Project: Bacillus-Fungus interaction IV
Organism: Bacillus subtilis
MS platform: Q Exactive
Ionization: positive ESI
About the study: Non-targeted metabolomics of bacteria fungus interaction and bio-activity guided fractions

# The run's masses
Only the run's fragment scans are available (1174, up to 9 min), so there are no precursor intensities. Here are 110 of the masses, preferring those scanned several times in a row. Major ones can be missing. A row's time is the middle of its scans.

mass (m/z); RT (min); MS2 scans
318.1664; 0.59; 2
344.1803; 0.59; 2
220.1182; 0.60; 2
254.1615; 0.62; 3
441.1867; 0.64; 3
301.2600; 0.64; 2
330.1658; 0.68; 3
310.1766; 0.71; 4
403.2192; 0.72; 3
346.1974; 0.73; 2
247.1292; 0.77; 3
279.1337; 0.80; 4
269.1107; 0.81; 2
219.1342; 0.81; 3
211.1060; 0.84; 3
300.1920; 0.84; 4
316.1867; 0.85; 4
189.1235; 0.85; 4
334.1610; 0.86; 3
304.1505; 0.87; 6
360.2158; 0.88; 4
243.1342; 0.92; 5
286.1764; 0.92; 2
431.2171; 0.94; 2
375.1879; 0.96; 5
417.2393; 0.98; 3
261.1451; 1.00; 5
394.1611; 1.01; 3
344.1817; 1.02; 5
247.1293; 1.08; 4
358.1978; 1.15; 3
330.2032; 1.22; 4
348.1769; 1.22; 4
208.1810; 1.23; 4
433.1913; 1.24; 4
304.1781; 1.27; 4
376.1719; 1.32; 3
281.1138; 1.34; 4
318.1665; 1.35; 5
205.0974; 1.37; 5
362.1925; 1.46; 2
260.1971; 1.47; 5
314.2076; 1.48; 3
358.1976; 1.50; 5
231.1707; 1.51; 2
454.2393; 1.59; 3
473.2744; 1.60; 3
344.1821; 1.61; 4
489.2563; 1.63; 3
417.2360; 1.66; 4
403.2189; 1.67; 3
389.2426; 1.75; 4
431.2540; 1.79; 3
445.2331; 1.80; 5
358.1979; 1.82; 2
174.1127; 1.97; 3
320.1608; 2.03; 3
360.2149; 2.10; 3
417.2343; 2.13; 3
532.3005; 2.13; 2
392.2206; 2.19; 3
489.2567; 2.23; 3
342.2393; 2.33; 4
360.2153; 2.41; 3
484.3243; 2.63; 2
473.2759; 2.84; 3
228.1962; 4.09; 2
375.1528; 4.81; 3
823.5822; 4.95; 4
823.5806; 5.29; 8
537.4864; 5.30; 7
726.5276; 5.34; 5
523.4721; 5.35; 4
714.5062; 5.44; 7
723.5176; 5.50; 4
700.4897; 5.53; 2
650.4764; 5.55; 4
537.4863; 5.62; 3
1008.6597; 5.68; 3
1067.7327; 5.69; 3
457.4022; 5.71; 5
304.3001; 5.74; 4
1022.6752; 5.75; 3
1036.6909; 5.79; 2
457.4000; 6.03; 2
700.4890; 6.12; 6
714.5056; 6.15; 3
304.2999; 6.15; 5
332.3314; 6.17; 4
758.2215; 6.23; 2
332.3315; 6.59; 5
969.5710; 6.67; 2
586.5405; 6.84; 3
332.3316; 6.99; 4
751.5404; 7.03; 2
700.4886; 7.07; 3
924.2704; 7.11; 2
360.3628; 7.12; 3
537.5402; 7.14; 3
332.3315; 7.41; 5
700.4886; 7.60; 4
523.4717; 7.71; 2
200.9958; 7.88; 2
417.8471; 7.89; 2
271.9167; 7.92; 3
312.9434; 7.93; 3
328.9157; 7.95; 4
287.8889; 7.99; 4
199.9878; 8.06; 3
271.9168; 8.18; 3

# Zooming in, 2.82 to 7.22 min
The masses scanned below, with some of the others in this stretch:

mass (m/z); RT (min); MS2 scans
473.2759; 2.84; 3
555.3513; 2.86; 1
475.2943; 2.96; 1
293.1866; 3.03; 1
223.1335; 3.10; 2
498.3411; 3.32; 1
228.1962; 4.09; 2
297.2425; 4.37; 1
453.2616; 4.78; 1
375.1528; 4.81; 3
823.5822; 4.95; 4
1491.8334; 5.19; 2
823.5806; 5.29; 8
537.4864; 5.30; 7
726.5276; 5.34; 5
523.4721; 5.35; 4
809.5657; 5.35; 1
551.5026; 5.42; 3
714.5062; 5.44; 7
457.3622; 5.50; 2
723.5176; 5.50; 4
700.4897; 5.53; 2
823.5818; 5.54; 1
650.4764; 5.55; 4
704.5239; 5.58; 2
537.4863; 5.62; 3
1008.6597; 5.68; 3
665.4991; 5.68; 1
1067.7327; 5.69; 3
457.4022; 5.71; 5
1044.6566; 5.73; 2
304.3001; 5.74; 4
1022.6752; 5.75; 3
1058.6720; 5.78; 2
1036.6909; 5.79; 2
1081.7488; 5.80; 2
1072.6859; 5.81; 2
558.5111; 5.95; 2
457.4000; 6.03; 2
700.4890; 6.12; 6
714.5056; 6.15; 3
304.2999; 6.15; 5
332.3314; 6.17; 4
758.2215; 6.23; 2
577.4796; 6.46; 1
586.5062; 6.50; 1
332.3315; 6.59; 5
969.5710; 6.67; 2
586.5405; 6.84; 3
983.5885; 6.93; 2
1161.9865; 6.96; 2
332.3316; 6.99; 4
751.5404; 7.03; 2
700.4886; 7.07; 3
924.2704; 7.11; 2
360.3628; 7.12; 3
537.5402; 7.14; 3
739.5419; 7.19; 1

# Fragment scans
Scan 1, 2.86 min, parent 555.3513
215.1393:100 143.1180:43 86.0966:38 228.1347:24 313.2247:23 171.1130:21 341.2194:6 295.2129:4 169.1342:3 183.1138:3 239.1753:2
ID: Ion formula probably C26H47N6O7+.
Fragment ions:
- 86.0966 = C5H12N+
- 143.1180 = C7H15N2O+
- 171.1130 = C8H15N2O2+
- 215.1393 = C10H19N2O3+
- 228.1347 = C10H18N3O3+
- 313.2247 = C15H29N4O3+
- 341.2194 = C16H29N4O4+

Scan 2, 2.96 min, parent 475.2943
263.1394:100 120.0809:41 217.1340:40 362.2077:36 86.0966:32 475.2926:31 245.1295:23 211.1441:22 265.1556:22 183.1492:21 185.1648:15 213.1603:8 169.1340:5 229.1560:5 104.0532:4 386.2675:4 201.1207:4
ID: Ion formula probably C25H39N4O5+.
Fragment ions:
- 86.0966 = C5H12N+
- 120.0809 = C8H10N+
- 169.1340 = C9H17N2O+
- 183.1492 = C10H19N2O+
- 185.1648 = C10H21N2O+
- 211.1441 = C11H19N2O2+
- 213.1603 = C11H21N2O2+
- 217.1340 = C13H17N2O+
- 245.1295 = C14H17N2O2+
- 263.1394 = C14H19N2O3+
- 265.1556 = C14H21N2O3+
- 362.2077 = C19H28N3O4+
- 475.2926 = C25H39N4O5+ (precursor)

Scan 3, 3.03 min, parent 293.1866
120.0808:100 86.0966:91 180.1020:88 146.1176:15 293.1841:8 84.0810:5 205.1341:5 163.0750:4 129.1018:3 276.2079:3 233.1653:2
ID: [M+H]+ of C16H24N2O3; a weak lead is COC(=O)C(Cc1ccccc1)NC(=O)C(N)CC(C)C or something close to it.
Fragment ions:
- 84.0810 = C5H10N+
- 86.0966 = C5H12N+
- 120.0808 = C8H10N+
- 146.1176 = C7H16NO2+
- 180.1020 = C10H14NO2+
- 205.1341 = C12H17N2O+ (C4H8O2 lost)
- 293.1841 = C16H25N2O3+ (precursor)

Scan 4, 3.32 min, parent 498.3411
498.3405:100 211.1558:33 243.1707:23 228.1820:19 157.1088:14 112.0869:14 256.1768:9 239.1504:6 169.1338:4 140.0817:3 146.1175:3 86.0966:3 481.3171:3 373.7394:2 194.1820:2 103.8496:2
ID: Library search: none. Formula: undetermined. By mass alone: 169.1338 C9H17N2O+, 157.1088 C6H13N4O+, 146.1175 C7H16NO2+, 140.0817 C6H10N3O+, 112.0869 C5H10N3+, 86.0966 C5H12N+.

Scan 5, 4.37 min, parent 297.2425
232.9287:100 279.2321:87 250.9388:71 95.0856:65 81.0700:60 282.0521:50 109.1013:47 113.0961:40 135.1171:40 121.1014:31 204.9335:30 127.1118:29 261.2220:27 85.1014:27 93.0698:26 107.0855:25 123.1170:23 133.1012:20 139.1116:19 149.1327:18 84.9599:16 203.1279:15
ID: The ion is C18H33O3+.
Fragment ions:
- 81.0700 = C6H9+
- 85.1014 = C6H13+
- 93.0698 = C7H9+
- 95.0856 = C7H11+
- 107.0855 = C8H11+
- 109.1013 = C8H13+
- 113.0961 = C7H13O+
- 121.1014 = C9H13+
- 123.1170 = C9H15+
- 127.1118 = C8H15O+
- 133.1012 = C10H13+
- 135.1171 = C10H15+
- 139.1116 = C9H15O+
- 149.1327 = C11H17+
- 261.2220 = C18H29O+ (2 H2O lost)
- 279.2321 = C18H31O2+ (H2O lost)

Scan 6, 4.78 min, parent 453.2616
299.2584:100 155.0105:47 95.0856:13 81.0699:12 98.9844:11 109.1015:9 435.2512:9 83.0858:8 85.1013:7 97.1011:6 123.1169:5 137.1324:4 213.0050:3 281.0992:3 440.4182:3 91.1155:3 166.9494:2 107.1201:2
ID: Ion formula probably C21H42O8P+.
Fragment ions:
- 81.0699 = C6H9+
- 83.0858 = C6H11+
- 85.1013 = C6H13+
- 95.0856 = C7H11+
- 97.1011 = C7H13+
- 98.9844 = H4O4P+
- 109.1015 = C8H13+
- 123.1169 = C9H15+
- 155.0105 = C3H8O5P+
- 299.2584 = C18H35O3+
- 435.2512 = C21H40O7P+ (H2O lost)

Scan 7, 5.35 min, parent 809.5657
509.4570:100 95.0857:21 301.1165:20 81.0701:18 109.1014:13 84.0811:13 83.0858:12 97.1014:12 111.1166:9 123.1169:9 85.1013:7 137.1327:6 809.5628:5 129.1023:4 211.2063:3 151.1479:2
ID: Ion C41H82N2O11P+, likely [M+H]+ of C41H81N2O11P; structure open.
Fragment ions:
- 81.0701 = C6H9+
- 83.0858 = C6H11+
- 84.0811 = C5H10N+
- 85.1013 = C6H13+
- 95.0857 = C7H11+
- 97.1014 = C7H13+
- 109.1014 = C8H13+
- 111.1166 = C8H15+
- 123.1169 = C9H15+
- 129.1023 = C6H13N2O+
- 137.1327 = C10H17+
- 301.1165 = C9H22N2O7P+
- 509.4570 = C32H61O4+
- 809.5628 = C41H82N2O11P+ (precursor)
Candidates for C41H81N2O11P [M+H]+, with the chance of each:
- 0.29 CCCCCCCCCCCCCCC(=O)OCC(COP(=O)(O)OCC(O)COC(=O)C(N)CCCCN)OC(=O)CCCCCCCCCCCCC
- 0.13 CCCCCCCCCCCCCCC(=O)OC(COC(=O)CCCCCCCCCCCCC)COP(=O)(O)OCC(O)COC(=O)C(N)CCCCN (in silico)
- 0.58 none of these

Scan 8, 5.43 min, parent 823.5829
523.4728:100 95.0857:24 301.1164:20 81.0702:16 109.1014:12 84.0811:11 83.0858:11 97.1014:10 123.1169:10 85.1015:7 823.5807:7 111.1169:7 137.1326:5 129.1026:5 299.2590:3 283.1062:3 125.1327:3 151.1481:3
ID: [M+H]+ of C42H83N2O11P; a weak lead is CCCCCCCCCCCCCCC(=O)OCC(COP(=O)(O)OCC(O)COC(=O)C(N)CCCCN)OC(=O)CCCCCCCCCCCCCC or something close to it. Likely class: Glycerophospholipids.
Fragment ions:
- 81.0702 = C6H9+
- 83.0858 = C6H11+
- 84.0811 = C5H10N+
- 85.1015 = C6H13+
- 95.0857 = C7H11+
- 97.1014 = C7H13+
- 109.1014 = C8H13+
- 111.1169 = C8H15+
- 123.1169 = C9H15+
- 129.1026 = C6H13N2O+
- 137.1326 = C10H17+
- 301.1164 = C9H22N2O7P+
- 523.4728 = C33H63O4+
- 823.5807 = C42H84N2O11P+ (precursor)
Candidates for C42H83N2O11P [M+H]+, with the chance of each:
- 0.32 CCCCCCCCCCCCCCC(=O)OCC(COP(=O)(O)OCC(O)COC(=O)C(N)CCCCN)OC(=O)CCCCCCCCCCCCCC
- 0.06 CC(C)CCCCCCCCCCCC(=O)OCC(COP(=O)(O)OCC(O)COC(=O)C(N)CCCCN)OC(=O)CCCCCCCCCCCC(C)C (in silico)
- 0.62 none of these

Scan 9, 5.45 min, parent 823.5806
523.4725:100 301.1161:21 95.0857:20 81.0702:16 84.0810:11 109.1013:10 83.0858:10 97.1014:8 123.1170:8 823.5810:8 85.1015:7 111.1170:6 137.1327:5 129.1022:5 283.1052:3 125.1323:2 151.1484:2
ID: [M+H]+ of C42H83N2O11P; a weak lead is CCCCCCCCCCCCCCC(=O)OCC(COP(=O)(O)OCC(O)COC(=O)C(N)CCCCN)OC(=O)CCCCCCCCCCCCCC or something close to it.
Fragment ions:
- 81.0702 = C6H9+
- 83.0858 = C6H11+
- 84.0810 = C5H10N+
- 85.1015 = C6H13+
- 95.0857 = C7H11+
- 97.1014 = C7H13+
- 109.1013 = C8H13+
- 111.1170 = C8H15+
- 123.1170 = C9H15+
- 129.1022 = C6H13N2O+
- 137.1327 = C10H17+
- 301.1161 = C9H22N2O7P+
- 523.4725 = C33H63O4+
- 823.5810 = C42H84N2O11P+ (precursor)
Candidates for C42H83N2O11P [M+H]+, with the chance of each:
- 0.32 CCCCCCCCCCCCCCC(=O)OCC(COP(=O)(O)OCC(O)COC(=O)C(N)CCCCN)OC(=O)CCCCCCCCCCCCCC
- 0.06 CC(C)CCCCCCCCCCCC(=O)OCC(COP(=O)(O)OCC(O)COC(=O)C(N)CCCCN)OC(=O)CCCCCCCCCCCC(C)C (in silico)
- 0.62 none of these

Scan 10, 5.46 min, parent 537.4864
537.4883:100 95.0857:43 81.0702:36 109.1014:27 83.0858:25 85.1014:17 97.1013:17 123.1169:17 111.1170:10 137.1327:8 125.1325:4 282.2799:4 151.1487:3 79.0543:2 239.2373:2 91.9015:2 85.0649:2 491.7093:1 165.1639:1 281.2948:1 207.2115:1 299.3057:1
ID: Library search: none. Tentative formulas, best first: C34H65O4+ 0.37. By mass alone: 151.1487 C11H19+, 137.1327 C10H17+, 125.1325 C9H17+, 123.1169 C9H15+, 111.1170 C8H15+, 109.1014 C8H13+, 97.1013 C7H13+, 95.0857 C7H11+, 85.1014 C6H13+, 83.0858 C6H11+, 81.0702 C6H9+.

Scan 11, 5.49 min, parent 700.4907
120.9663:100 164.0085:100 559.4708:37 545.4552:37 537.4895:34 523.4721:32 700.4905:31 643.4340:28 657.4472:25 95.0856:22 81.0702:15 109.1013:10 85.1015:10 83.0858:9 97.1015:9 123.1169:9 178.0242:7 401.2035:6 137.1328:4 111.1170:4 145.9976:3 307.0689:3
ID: The ion is C36H72NNaO8P+.
Fragment ions:
- 81.0702 = C6H9+
- 83.0858 = C6H11+
- 85.1015 = C6H13+
- 95.0856 = C7H11+
- 97.1015 = C7H13+
- 109.1013 = C8H13+
- 123.1169 = C9H15+
- 137.1328 = C10H17+
- 164.0085 = C2H8NNaO4P+
- 178.0242 = C3H10NNaO4P+
- 537.4895 = C34H65O4+
- 559.4708 = C34H64NaO4+
- 657.4472 = C34H67NaO8P+ (C2H5N lost)
- 700.4905 = C36H72NNaO8P+ (precursor)

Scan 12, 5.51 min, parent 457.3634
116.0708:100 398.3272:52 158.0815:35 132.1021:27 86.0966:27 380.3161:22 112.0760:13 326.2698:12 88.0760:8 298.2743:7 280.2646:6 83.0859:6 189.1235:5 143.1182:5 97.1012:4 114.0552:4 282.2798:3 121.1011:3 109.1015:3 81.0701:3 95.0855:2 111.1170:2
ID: Ion C25H49N2O5+, likely [M+H]+ of C25H48N2O5; structure open. This scan alone may not settle the call.
Fragment ions:
- 83.0859 = C6H11+
- 86.0966 = C5H12N+
- 88.0760 = C4H10NO+
- 97.1012 = C7H13+
- 112.0760 = C6H10NO+
- 116.0708 = C5H10NO2+
- 132.1021 = C6H14NO2+
- 143.1182 = C7H15N2O+
- 158.0815 = C7H12NO3+
- 189.1235 = C8H17N2O3+
- 280.2646 = C18H34NO+
- 298.2743 = C18H36NO2+
- 326.2698 = C19H36NO3+
- 380.3161 = C23H42NO3+ (C2H7NO2 lost)
- 398.3272 = C23H44NO4+ (C2H5NO lost)

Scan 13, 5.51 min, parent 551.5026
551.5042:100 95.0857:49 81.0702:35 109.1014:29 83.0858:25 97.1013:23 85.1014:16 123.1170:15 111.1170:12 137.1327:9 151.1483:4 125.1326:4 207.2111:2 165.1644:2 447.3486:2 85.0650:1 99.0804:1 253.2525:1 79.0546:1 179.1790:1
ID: Ion formula probably C35H67O4+.
Fragment ions:
- 81.0702 = C6H9+
- 83.0858 = C6H11+
- 85.1014 = C6H13+
- 95.0857 = C7H11+
- 97.1013 = C7H13+
- 109.1014 = C8H13+
- 111.1170 = C8H15+
- 123.1170 = C9H15+
- 125.1326 = C9H17+
- 137.1327 = C10H17+
- 151.1483 = C11H19+
- 207.2111 = C15H27+
- 551.5042 = C35H67O4+ (precursor)

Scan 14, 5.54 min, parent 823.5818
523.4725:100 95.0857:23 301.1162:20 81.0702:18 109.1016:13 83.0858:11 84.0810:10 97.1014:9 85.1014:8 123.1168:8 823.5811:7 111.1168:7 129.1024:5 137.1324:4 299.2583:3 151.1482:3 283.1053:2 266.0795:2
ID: [M+H]+ of C42H83N2O11P; a weak lead is CCCCCCCCCCCCCCC(=O)OCC(COP(=O)(O)OCC(O)COC(=O)C(N)CCCCN)OC(=O)CCCCCCCCCCCCCC or something close to it. Likely class: Glycerophospholipids.
Fragment ions:
- 81.0702 = C6H9+
- 83.0858 = C6H11+
- 84.0810 = C5H10N+
- 85.1014 = C6H13+
- 95.0857 = C7H11+
- 97.1014 = C7H13+
- 109.1016 = C8H13+
- 111.1168 = C8H15+
- 123.1168 = C9H15+
- 129.1024 = C6H13N2O+
- 137.1324 = C10H17+
- 301.1162 = C9H22N2O7P+
- 523.4725 = C33H63O4+
- 823.5811 = C42H84N2O11P+ (precursor)
Candidates for C42H83N2O11P [M+H]+, with the chance of each:
- 0.32 CCCCCCCCCCCCCCC(=O)OCC(COP(=O)(O)OCC(O)COC(=O)C(N)CCCCN)OC(=O)CCCCCCCCCCCCCC
- 0.06 CC(C)CCCCCCCCCCCC(=O)OCC(COP(=O)(O)OCC(O)COC(=O)C(N)CCCCN)OC(=O)CCCCCCCCCCCC(C)C (in silico)
- 0.62 none of these

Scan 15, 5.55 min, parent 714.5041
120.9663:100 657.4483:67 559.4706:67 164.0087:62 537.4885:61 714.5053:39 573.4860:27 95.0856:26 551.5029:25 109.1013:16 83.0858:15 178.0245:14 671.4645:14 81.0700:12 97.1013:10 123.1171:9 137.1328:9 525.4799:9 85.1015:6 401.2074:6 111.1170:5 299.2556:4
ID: The ion is C37H74NNaO8P+.
Fragment ions:
- 81.0700 = C6H9+
- 83.0858 = C6H11+
- 85.1015 = C6H13+
- 95.0856 = C7H11+
- 97.1013 = C7H13+
- 109.1013 = C8H13+
- 111.1170 = C8H15+
- 123.1171 = C9H15+
- 137.1328 = C10H17+
- 164.0087 = C2H8NNaO4P+
- 178.0245 = C3H10NNaO4P+
- 401.2074 = C18H35NaO6P+
- 537.4885 = C34H65O4+
- 573.4860 = C35H66NaO4+
- 657.4483 = C34H67NaO8P+ (C3H7N lost)
- 671.4645 = C35H69NaO8P+ (C2H5N lost)
- 714.5053 = C37H74NNaO8P+ (precursor)

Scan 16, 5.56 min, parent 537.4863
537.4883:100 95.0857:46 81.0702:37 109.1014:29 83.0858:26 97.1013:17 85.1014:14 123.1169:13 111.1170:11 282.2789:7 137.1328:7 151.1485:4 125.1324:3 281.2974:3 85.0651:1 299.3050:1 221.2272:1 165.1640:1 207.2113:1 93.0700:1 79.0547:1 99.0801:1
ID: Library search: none. Tentative formulas, best first: C34H65O4+ 0.37. By mass alone: 151.1485 C11H19+, 137.1328 C10H17+, 125.1324 C9H17+, 123.1169 C9H15+, 111.1170 C8H15+, 109.1014 C8H13+, 97.1013 C7H13+, 95.0857 C7H11+, 85.1014 C6H13+, 83.0858 C6H11+, 81.0702 C6H9+.

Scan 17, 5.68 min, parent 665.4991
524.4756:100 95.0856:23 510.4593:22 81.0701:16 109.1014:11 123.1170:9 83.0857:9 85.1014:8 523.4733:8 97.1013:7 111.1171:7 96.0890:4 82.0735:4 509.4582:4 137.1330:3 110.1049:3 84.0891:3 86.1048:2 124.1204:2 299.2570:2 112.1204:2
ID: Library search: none. Formula: undetermined. By mass alone: 123.1170 C9H15+, 111.1171 C8H15+, 109.1014 C8H13+, 97.1013 C7H13+, 95.0856 C7H11+, 85.1014 C6H13+, 83.0857 C6H11+, 81.0701 C6H9+.

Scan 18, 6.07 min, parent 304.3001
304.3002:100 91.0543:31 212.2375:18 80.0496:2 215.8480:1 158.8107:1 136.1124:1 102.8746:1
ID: Ion C21H38N+, likely [M]+ of C21H38N; structure open. Likely class: Benzene and substituted derivatives.
Fragment ions:
- 80.0496 = C5H6N+
- 91.0543 = C7H7+
- 212.2375 = C14H30N+ (C7H8 lost)
- 304.3002 = C21H38N+ (precursor)

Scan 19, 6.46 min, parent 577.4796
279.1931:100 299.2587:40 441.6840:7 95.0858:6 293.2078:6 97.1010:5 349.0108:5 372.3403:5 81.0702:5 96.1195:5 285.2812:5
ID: Ion formula probably C34H66NaO5+. Another ion of the same compound would help confirm this.
Fragment ions:
- 81.0702 = C6H9+
- 95.0858 = C7H11+
- 97.1010 = C7H13+
- 279.1931 = C15H28NaO3+
- 299.2587 = C18H35O3+

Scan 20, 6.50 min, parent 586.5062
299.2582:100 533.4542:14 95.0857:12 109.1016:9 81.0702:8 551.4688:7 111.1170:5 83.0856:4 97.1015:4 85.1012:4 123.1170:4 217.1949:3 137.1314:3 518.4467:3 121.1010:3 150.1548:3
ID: Ion formula probably C34H68NO6+.
Fragment ions:
- 81.0702 = C6H9+
- 83.0856 = C6H11+
- 95.0857 = C7H11+
- 109.1016 = C8H13+
- 111.1170 = C8H15+
- 299.2582 = C18H35O3+
- 551.4688 = C34H63O5+ (H2O + NH3 lost)

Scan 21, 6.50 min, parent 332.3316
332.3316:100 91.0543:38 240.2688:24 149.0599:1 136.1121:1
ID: [M]+ of C23H42N; a weak lead is Benzyl-dimethyl-tetradecylammonium, CCCCCCCCCCCCCC[N+](C)(C)Cc1ccccc1 or something close to it.
Fragment ions:
- 91.0543 = C7H7+
- 240.2688 = C16H34N+ (C7H8 lost)
- 332.3316 = C23H42N+ (precursor)

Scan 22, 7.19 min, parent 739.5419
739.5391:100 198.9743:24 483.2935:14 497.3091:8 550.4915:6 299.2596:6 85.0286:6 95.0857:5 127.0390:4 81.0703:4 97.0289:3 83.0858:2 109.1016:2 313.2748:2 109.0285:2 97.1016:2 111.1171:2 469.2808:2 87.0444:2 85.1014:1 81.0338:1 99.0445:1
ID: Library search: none. Formula: undetermined. By mass alone: 127.0390 C6H7O3+, 111.1171 C8H15+, 109.1016 C8H13+, 109.0285 C6H5O2+, 99.0445 C5H7O2+, 97.1016 C7H13+, 97.0289 C5H5O2+, 95.0857 C7H11+, 87.0444 C4H7O2+, 85.1014 C6H13+, 85.0286 C4H5O2+, 83.0858 C6H11+, 81.0703 C6H9+, 81.0338 C5H5O+.

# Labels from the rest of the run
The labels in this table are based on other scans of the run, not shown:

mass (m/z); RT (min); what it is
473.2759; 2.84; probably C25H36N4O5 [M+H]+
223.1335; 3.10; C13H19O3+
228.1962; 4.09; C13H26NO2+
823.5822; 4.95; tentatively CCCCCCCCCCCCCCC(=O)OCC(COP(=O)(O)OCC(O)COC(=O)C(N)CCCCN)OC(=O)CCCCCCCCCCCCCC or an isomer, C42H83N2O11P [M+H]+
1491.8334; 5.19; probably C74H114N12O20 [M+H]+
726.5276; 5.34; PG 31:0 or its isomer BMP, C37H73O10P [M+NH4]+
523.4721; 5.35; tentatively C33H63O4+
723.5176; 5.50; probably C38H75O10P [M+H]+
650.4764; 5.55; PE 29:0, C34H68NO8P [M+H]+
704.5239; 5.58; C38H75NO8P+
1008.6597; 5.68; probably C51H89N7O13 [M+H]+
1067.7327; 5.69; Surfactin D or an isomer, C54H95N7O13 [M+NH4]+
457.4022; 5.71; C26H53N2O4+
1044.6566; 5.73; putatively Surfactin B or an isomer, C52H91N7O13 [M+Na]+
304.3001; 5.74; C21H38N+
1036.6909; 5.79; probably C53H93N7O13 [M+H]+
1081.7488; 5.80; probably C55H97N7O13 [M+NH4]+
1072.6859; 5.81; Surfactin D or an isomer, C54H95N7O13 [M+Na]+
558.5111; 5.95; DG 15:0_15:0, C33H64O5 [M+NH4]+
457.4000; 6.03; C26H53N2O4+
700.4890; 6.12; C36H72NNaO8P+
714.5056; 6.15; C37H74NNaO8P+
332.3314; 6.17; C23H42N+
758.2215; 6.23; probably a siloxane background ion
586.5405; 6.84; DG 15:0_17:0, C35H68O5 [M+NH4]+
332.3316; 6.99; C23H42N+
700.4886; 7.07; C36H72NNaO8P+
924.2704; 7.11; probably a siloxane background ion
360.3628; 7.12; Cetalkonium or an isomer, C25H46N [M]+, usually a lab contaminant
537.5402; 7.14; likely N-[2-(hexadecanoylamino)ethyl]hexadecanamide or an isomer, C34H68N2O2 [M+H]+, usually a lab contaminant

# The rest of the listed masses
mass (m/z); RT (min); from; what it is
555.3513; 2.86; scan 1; tentatively C26H47N6O7+
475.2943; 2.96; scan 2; tentatively C25H39N4O5+
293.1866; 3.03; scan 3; tentatively COC(=O)C(Cc1ccccc1)NC(=O)C(N)CC(C)C or an isomer, C16H24N2O3 [M+H]+
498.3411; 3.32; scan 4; not assigned
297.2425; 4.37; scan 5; C18H33O3+
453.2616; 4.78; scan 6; tentatively C21H42O8P+
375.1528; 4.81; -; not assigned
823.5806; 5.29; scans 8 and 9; tentatively CCCCCCCCCCCCCCC(=O)OCC(COP(=O)(O)OCC(O)COC(=O)C(N)CCCCN)OC(=O)CCCCCCCCCCCCCC or an isomer, C42H83N2O11P [M+H]+
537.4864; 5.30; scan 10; not assigned
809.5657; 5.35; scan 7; probably C41H81N2O11P [M+H]+
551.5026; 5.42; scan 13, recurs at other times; tentatively C35H67O4+ (perhaps background, or a peak's tail)
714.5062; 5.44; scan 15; C37H74NNaO8P+
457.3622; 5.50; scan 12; probably C25H48N2O5 [M+H]+
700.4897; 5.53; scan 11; C36H72NNaO8P+
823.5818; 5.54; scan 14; tentatively CCCCCCCCCCCCCCC(=O)OCC(COP(=O)(O)OCC(O)COC(=O)C(N)CCCCN)OC(=O)CCCCCCCCCCCCCC or an isomer, C42H83N2O11P [M+H]+
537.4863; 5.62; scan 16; not assigned
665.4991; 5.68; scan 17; not assigned
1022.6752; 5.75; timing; probably [M+H]+ of the molecule that gives 1044.6566 (putatively Surfactin B or an isomer)
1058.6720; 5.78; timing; probably [M+Na]+ of the molecule that gives 1036.6909 (C53H93N7O13)
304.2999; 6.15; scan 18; probably C21H38N [M]+
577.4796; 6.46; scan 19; tentatively C34H66NaO5+
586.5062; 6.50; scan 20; tentatively C34H68NO6+
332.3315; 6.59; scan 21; tentatively Benzyl-dimethyl-tetradecylammonium or an isomer, C23H42N [M]+, usually a lab contaminant
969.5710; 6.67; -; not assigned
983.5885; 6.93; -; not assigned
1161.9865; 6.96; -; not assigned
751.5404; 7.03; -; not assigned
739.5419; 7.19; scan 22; not assigned

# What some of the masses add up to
- At 5.73 min, 2 masses probably come from one molecule, putatively Surfactin B or an isomer (C52H91N7O13): 1044.6566 [M+Na]+ and 1022.6752 [M+H]+.
- At 5.79 min, 2 masses probably come from one molecule, C53H93N7O13: 1036.6909 [M+H]+ and 1058.6720 [M+Na]+.